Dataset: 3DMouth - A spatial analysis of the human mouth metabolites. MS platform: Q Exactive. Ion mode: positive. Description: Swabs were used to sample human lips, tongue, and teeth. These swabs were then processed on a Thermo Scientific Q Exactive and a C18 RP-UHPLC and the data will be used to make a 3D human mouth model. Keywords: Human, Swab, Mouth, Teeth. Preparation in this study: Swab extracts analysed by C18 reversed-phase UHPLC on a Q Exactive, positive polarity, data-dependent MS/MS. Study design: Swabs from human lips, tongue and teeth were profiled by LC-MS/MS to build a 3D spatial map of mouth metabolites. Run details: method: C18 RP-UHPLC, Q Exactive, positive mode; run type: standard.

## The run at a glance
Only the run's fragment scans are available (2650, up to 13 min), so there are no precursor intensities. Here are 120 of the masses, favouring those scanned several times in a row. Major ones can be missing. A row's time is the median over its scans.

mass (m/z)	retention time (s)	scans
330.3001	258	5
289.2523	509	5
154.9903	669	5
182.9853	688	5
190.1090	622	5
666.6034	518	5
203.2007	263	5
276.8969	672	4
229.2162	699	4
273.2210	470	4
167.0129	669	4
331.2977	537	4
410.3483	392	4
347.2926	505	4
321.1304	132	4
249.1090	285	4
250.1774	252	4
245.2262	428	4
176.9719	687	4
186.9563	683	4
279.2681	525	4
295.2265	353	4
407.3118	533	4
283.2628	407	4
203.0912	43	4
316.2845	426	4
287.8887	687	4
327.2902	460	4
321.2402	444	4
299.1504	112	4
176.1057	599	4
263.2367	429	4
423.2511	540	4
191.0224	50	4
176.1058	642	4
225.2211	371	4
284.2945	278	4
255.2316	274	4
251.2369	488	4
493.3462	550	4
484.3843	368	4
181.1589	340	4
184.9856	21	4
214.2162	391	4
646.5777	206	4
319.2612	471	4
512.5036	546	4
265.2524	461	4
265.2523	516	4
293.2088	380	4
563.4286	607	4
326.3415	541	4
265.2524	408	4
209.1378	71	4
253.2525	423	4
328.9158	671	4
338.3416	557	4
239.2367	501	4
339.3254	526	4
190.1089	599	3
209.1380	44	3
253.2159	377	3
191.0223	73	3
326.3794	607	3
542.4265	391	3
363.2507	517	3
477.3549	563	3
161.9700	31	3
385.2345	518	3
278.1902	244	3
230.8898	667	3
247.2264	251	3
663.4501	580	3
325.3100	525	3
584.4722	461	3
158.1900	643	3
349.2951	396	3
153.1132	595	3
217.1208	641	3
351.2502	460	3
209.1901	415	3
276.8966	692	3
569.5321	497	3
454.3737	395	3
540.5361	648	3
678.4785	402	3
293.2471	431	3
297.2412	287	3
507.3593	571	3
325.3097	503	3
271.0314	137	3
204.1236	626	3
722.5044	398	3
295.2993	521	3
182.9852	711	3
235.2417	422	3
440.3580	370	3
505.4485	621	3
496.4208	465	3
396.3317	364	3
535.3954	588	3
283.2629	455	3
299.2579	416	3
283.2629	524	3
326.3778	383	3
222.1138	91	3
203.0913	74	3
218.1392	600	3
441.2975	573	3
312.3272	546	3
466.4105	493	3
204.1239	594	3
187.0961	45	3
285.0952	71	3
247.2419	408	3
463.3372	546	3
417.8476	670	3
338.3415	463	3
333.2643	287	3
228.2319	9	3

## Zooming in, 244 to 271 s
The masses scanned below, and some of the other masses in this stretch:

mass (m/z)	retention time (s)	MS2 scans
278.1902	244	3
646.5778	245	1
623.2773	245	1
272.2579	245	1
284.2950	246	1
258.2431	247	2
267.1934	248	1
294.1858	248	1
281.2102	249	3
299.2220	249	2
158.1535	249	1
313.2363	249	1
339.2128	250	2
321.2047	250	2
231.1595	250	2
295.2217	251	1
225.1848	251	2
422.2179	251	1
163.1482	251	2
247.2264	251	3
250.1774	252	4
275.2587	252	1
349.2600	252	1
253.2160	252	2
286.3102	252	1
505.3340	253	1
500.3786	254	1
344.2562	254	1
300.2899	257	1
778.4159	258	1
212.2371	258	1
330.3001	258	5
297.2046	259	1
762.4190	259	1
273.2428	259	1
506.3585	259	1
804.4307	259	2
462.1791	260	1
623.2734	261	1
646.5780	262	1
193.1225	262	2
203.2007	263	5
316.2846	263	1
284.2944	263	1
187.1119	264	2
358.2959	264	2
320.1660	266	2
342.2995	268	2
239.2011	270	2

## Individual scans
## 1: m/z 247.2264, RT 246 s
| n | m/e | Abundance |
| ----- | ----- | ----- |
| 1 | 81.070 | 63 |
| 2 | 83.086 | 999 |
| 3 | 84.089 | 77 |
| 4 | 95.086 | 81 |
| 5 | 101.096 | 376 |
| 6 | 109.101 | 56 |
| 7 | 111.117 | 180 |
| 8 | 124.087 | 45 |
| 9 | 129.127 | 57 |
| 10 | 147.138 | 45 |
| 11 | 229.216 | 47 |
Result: Likely formula C14H30O3 ([M+H]+, ion C14H31O3+). (p = 0.99)

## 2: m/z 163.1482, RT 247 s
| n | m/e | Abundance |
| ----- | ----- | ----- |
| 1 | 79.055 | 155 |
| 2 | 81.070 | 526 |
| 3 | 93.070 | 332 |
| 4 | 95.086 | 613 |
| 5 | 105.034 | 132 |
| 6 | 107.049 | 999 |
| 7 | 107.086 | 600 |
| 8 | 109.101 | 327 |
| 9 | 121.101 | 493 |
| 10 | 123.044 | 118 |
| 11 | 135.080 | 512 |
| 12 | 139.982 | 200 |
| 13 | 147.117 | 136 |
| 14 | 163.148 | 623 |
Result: Neutral losses: C3H6 to 121.101, C4H8 to 107.086, C5H8 to 95.086. The ion is C12H19+. (p = 0.97)

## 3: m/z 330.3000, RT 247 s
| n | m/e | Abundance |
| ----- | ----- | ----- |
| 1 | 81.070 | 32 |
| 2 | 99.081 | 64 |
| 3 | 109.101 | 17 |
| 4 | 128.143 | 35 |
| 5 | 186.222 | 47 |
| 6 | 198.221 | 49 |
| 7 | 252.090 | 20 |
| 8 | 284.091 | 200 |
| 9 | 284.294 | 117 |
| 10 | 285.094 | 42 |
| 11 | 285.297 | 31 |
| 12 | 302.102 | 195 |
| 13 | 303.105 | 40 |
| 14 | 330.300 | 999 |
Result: Neutral losses: CH2O2 to 284.294. Likely formula C19H39NO3 ([M+H]+, ion C19H40NO3+).

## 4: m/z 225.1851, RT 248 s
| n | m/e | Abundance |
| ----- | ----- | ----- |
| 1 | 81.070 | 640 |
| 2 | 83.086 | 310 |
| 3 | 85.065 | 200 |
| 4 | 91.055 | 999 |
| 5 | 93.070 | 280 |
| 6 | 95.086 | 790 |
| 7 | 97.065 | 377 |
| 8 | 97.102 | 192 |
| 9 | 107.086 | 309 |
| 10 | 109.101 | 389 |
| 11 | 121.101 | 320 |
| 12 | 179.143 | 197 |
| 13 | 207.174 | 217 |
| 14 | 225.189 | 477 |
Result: The ion is C14H25O2+. (p = 1.00)

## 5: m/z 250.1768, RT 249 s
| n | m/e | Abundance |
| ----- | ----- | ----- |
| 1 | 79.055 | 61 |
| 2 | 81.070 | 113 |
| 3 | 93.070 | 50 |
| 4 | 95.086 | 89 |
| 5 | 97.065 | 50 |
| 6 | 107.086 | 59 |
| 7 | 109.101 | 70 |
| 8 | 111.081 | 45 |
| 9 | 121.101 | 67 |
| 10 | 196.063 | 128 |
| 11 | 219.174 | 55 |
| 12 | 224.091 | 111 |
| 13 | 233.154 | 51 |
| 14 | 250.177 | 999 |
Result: Low-mass fragments fit 111.081 C7H11O+, 109.101 C8H13+, 97.065 C6H9O+, 95.086 C7H11+, 81.070 C6H9+.

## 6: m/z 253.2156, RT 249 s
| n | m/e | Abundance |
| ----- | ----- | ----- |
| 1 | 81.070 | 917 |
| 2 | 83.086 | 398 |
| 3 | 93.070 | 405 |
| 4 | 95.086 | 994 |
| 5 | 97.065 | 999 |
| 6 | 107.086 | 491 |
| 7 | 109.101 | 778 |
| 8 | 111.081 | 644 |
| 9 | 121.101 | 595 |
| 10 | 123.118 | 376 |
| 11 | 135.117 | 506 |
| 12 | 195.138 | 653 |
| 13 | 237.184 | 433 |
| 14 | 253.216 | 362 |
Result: The ion is C16H29O2+. (p = 1.00) Class: Fatty Acyls.

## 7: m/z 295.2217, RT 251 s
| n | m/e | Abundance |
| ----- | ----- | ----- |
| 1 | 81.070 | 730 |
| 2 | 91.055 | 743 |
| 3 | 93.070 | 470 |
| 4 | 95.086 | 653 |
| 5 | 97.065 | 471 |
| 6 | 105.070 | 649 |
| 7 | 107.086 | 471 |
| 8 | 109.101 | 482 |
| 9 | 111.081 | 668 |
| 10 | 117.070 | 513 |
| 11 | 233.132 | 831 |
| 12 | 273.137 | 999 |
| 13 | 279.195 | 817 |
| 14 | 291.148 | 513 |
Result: Low-mass fragments fit 109.101 C8H13+, 105.070 C8H9+, 95.086 C7H11+, 91.055 C7H7+, 81.070 C6H9+. Possible markers: 91.055 (benzyl or tropylium).

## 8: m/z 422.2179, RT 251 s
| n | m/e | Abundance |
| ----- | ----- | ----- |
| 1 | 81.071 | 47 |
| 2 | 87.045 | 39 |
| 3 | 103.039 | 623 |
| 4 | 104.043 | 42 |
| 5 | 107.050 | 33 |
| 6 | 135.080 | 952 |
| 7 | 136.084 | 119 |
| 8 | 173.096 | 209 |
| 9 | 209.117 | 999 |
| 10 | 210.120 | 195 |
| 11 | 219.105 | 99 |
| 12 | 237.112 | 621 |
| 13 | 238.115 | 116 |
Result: Level 3: related to the [M+NH4]+ ion of Bisphenol A (2,3-dihydroxypropyl) glycidyl ether, CC(C)(c1ccc(OCC(O)CO)cc1)c1ccc(OCC2CO2)cc1, with +CH2O2 (+46.0055 Da). So [M+NH4]+ of C22H28O7. The formula is firmer than the structure.

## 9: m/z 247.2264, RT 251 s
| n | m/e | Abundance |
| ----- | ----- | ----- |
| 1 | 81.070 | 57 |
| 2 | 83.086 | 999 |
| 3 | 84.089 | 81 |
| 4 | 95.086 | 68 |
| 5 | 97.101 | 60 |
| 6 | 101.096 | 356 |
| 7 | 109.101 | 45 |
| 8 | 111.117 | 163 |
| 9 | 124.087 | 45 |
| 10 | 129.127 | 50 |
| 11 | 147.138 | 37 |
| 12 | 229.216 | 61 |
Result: Likely formula C14H30O3 ([M+H]+, ion C14H31O3+). (p = 0.99)

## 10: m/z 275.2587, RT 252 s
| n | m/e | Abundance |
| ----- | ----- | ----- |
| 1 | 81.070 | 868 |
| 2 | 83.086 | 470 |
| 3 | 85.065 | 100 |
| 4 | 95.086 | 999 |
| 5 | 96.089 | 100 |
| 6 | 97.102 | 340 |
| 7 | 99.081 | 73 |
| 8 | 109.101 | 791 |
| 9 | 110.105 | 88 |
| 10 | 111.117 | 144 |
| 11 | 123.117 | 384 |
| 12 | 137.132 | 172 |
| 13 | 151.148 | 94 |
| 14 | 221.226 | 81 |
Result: Likely formula C16H34O3 ([M+H]+, ion C16H35O3+). (p = 0.91)

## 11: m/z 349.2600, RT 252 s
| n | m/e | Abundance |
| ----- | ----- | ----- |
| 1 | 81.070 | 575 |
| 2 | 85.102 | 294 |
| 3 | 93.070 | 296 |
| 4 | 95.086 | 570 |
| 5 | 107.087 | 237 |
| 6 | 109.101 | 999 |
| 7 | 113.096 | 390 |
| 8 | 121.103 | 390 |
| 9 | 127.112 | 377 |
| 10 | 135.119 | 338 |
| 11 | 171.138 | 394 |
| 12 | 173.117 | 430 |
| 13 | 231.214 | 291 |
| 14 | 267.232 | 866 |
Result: Low-mass fragments fit 127.112 C8H15O+, 113.096 C7H13O+, 109.101 C8H13+, 95.086 C7H11+, 81.070 C6H9+.

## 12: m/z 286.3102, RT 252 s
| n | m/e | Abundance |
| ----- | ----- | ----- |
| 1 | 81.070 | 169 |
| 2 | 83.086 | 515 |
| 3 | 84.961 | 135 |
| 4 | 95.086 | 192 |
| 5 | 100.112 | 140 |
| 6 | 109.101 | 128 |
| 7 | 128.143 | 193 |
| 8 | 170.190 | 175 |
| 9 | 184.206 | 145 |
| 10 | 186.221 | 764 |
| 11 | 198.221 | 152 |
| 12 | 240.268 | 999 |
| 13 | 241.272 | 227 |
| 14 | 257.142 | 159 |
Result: Neutral losses: C2H6O to 240.268. Low-mass fragments fit 170.190 C11H24N+, 128.143 C8H18N+, 100.112 C6H14N+, 83.086 C6H11+, 81.070 C6H9+. Candidate ion formulas, none certain: C18H40NO+ 0.82. Top candidate: [M+H]+ of C18H39NO.

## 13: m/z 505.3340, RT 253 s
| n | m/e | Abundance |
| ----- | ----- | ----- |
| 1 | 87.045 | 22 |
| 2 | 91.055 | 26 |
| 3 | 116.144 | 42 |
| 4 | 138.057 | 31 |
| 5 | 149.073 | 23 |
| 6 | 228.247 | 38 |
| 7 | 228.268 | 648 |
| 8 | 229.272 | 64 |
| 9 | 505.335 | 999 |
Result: The ion is C24H50NaO9+. This ion alone may not settle the call.

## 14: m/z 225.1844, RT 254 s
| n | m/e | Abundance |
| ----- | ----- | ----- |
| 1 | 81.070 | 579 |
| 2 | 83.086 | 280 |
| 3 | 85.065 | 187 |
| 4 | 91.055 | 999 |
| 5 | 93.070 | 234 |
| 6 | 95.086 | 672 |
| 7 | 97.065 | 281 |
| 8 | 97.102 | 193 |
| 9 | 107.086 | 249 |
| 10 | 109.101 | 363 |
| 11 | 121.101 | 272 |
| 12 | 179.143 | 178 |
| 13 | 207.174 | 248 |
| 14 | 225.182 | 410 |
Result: The ion is C14H25O2+. (p = 1.00)

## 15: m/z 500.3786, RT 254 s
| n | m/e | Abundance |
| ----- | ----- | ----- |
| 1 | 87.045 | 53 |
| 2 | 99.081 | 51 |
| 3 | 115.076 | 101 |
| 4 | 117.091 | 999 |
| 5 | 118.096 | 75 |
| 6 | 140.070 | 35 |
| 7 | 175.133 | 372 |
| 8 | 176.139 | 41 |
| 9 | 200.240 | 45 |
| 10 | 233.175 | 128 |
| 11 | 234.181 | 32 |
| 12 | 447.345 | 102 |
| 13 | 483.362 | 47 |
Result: [M+NH4]+ of C24H50O9, probably PPG (8), CC(O)COC(C)COC(C)COC(C)COC(C)COC(C)COC(C)COC(C)CO. (p = 0.76).
Candidates for C24H50O9 [M+NH4]+, with the chance of each: PPG (8), CC(O)COC(C)COC(C)COC(C)COC(C)COC(C)COC(C)COC(C)CO, p=76%; OCCCOCCCOCCCOCCCOCCCOCCCOCCCOCCCO, p=5%; CC(O)COC(C)COC(C)COC(C)COCC(C)OCC(C)OCC(C)OCC(C)O, p=4%; other, p=15%

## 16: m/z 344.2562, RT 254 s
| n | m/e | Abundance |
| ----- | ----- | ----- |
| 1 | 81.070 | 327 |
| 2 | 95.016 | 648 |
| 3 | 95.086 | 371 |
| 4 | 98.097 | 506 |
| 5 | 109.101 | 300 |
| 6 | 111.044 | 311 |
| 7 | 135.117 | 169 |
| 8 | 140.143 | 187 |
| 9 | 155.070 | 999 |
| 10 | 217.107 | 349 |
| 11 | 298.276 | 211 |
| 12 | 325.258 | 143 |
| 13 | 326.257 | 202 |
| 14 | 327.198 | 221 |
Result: Low-mass fragments fit 111.044 C6H7O2+, 109.101 C8H13+, 98.097 C6H12N+, 95.086 C7H11+, 81.070 C6H9+.

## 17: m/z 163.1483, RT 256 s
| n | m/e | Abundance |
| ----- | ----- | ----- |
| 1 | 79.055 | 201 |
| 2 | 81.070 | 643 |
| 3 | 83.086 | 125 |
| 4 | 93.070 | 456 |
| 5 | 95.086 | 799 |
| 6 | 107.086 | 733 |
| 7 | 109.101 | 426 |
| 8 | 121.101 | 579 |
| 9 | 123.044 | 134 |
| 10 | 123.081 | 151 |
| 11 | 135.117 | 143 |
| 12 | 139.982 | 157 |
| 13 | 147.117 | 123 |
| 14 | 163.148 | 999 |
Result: The ion is C12H19+. (p = 1.00)

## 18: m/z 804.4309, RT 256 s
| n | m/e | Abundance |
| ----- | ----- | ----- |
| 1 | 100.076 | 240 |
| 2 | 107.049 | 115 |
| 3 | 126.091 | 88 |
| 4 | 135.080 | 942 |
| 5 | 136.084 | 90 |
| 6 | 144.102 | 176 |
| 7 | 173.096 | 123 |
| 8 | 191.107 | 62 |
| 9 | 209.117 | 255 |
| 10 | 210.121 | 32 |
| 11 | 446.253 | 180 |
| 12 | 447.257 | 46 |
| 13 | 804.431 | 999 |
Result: Low-mass fragments fit 135.080 C9H11O+, 126.091 C7H12NO+, 107.049 C7H7O+, 100.076 C5H10NO+.

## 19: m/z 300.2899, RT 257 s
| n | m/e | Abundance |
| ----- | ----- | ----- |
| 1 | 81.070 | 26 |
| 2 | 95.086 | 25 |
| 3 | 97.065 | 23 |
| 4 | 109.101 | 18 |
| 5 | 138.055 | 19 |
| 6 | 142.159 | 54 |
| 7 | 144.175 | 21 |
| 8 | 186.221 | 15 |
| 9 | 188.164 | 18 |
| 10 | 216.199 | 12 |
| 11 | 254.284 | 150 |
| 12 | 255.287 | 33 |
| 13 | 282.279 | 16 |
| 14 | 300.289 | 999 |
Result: Likely formula C18H37NO2 ([M+H]+, ion C18H38NO2+). (p = 0.84).
Candidates for C18H37NO2 [M+H]+, with the chance of each: CCCCCCCCCCCCNC(C(=O)O)C(C)CC, p=29%; 2-(octylamino)decanoic acid, CCCCCCCCNC(CCCCCCCC)C(=O)O, p=6%; 6-(dodecylamino)hexanoic acid, CCCCCCCCCCCCNCCCCCC(=O)O, p=3%; other, p=62%

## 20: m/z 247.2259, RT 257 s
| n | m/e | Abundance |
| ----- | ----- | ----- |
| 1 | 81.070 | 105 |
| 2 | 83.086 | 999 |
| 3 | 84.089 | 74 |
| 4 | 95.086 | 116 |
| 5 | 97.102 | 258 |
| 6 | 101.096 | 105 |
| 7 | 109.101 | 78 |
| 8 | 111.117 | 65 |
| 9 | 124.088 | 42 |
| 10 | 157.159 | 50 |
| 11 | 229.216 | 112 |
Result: Likely formula C14H30O3 ([M+H]+, ion C14H31O3+). (p = 0.98)

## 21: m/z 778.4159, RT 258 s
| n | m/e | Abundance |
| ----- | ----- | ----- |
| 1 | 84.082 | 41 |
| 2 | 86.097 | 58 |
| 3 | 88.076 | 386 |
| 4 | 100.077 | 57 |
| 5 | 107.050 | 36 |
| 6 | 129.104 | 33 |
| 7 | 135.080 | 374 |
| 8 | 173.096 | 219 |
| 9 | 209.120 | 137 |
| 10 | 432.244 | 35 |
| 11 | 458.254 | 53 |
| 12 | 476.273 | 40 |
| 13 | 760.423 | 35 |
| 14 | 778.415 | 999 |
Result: Low-mass fragments fit 135.080 C9H11O+, 88.076 C4H10NO+, 86.097 C5H12N+. Possible markers: 86.097 (leucine or isoleucine immonium).

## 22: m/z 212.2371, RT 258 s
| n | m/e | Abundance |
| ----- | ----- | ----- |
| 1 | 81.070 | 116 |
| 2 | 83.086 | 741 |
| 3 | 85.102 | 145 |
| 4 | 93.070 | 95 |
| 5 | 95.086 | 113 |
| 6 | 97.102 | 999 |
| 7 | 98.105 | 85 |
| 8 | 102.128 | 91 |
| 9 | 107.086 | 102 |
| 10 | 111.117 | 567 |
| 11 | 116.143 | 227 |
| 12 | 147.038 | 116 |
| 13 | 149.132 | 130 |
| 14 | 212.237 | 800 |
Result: Best ion formula, uncertain: C14H30N+. This spectrum alone may not be enough to confirm it. (p = 0.84).
Candidates for C14H29N [M+H]+, with the chance of each: tetradec-7-en-1-amine, CCCCCCC=CCCCCCCN, p=18%; other, p=82%

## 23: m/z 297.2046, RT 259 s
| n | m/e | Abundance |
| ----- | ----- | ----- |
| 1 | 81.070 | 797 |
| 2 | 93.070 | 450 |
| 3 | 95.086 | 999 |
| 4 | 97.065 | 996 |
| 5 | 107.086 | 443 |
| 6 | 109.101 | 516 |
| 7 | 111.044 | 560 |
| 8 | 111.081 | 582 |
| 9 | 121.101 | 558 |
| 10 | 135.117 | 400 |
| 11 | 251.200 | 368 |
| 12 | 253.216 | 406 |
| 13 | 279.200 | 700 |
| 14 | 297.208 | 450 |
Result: Neutral losses: CO2 to 253.216, CH2O2 to 251.200. Low-mass fragments fit 111.081 C7H11O+, 111.044 C6H7O2+, 97.065 C6H9O+, 95.086 C7H11+, 81.070 C6H9+.

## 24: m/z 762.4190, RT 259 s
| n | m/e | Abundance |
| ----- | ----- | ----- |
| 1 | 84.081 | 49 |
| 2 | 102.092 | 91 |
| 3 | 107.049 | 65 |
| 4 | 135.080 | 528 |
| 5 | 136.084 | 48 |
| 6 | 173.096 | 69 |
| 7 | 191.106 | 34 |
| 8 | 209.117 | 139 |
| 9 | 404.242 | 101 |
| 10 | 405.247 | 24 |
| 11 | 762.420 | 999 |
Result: Low-mass fragments fit 107.049 C7H7O+, 102.092 C5H12NO+, 84.081 C5H10N+.

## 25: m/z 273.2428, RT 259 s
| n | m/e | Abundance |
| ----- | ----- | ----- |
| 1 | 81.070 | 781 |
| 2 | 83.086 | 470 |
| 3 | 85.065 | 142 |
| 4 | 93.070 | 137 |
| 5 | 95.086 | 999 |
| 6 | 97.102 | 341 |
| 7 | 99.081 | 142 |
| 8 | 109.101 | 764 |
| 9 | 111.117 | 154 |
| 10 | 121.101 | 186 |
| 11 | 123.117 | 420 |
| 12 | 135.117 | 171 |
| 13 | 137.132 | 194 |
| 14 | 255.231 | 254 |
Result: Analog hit: FA 16:1 | [M+H]+ | delta +18.0106 | +H2O. That gives C16H33O3+. The scaffold is a hypothesis.

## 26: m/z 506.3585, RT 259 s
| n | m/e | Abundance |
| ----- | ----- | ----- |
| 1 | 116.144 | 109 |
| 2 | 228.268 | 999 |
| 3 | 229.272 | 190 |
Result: Low-mass fragments fit 116.144 C7H18N+. Candidate ion formulas, none certain: C28H48N3O5+ 0.19.

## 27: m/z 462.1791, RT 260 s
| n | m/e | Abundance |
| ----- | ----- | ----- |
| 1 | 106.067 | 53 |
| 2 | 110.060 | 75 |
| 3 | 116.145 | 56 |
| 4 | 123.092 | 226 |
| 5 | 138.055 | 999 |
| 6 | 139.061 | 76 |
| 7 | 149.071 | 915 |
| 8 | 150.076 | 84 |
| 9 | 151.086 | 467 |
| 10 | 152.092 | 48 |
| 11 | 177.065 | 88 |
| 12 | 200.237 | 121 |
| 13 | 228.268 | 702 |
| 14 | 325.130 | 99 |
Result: Low-mass fragments fit 123.092 C7H11N2+, 110.060 C6H8NO+.

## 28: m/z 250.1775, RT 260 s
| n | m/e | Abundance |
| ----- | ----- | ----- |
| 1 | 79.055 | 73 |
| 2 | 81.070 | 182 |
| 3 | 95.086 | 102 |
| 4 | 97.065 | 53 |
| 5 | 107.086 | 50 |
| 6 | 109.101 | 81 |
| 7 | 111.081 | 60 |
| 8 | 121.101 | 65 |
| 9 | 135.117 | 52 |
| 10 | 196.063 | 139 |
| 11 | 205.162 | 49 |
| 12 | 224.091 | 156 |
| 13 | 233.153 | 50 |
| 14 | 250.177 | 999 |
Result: The ion is C13H25NNaO2+. This ion alone may not settle the call.

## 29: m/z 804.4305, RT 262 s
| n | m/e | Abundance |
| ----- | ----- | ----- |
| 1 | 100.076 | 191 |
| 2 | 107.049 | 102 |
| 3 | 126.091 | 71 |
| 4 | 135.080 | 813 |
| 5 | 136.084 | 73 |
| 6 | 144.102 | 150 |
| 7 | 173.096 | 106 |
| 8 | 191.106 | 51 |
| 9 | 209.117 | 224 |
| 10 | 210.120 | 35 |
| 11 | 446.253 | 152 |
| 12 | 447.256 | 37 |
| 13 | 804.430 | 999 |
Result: Low-mass fragments fit 126.091 C7H12NO+, 107.049 C7H7O+, 100.076 C5H10NO+.

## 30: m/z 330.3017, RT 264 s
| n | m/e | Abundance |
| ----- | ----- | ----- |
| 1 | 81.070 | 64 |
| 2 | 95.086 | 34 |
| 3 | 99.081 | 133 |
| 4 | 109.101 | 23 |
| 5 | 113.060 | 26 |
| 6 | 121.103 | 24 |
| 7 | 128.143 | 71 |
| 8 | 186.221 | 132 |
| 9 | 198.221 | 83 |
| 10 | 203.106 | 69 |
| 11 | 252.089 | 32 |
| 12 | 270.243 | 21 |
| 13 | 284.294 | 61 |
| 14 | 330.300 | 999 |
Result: Best ion formula, uncertain: C19H40NO3+. A better scan would help confirm this. (p = 0.80)

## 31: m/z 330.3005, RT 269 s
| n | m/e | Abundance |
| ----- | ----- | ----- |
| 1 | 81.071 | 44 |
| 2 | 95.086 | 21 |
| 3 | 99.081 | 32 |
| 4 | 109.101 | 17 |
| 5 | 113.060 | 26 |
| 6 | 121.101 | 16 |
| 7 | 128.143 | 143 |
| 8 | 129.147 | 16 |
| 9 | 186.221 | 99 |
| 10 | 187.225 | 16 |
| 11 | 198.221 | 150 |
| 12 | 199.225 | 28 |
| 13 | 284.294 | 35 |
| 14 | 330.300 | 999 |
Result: Best ion formula, uncertain: C19H40NO3+. A better scan would help confirm this. (p = 0.87)

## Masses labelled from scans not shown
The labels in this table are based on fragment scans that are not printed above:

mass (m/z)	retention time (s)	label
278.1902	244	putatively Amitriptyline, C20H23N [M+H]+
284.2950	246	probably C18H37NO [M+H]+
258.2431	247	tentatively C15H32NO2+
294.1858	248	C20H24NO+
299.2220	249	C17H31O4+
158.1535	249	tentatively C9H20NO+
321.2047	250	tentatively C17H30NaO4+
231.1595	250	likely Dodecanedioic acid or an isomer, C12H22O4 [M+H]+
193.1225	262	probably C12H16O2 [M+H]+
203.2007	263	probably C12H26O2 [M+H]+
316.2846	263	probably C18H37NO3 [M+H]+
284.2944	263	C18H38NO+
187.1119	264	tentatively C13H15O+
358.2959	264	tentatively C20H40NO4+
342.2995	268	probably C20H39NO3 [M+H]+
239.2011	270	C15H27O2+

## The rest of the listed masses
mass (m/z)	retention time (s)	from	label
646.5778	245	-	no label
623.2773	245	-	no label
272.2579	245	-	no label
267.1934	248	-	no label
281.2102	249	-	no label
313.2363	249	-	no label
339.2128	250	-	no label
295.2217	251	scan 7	no label
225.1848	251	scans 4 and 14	C14H25O2+
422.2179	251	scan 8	probably C22H28O7 [M+NH4]+
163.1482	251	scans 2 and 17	C12H19+
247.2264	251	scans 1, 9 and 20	probably C14H30O3 [M+H]+
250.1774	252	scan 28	probably C13H25NNaO2+
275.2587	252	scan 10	probably C16H34O3 [M+H]+
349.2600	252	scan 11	no label
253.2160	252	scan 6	C16H29O2+
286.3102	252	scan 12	no label
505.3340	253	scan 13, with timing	probably [M+Na]+ of the molecule that gives 500.3786 (likely PPG (8)), usually a lab contaminant
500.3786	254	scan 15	likely PPG (8), C24H50O9 [M+NH4]+, usually a lab contaminant
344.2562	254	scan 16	no label
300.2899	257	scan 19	probably C18H37NO2 [M+H]+
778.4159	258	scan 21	no label
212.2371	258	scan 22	tentatively C14H30N+
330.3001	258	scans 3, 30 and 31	probably C19H39NO3 [M+H]+
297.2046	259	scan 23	no label
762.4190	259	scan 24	no label
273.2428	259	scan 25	C16H33O3+
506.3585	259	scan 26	no label
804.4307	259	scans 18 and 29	no label
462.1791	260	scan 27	no label
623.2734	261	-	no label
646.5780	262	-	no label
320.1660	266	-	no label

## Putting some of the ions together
- At 254 s, 2 masses probably come from one molecule, likely PPG (8) (C24H50O9), usually a lab contaminant: 500.3786 [M+NH4]+ and 505.3340 [M+Na]+.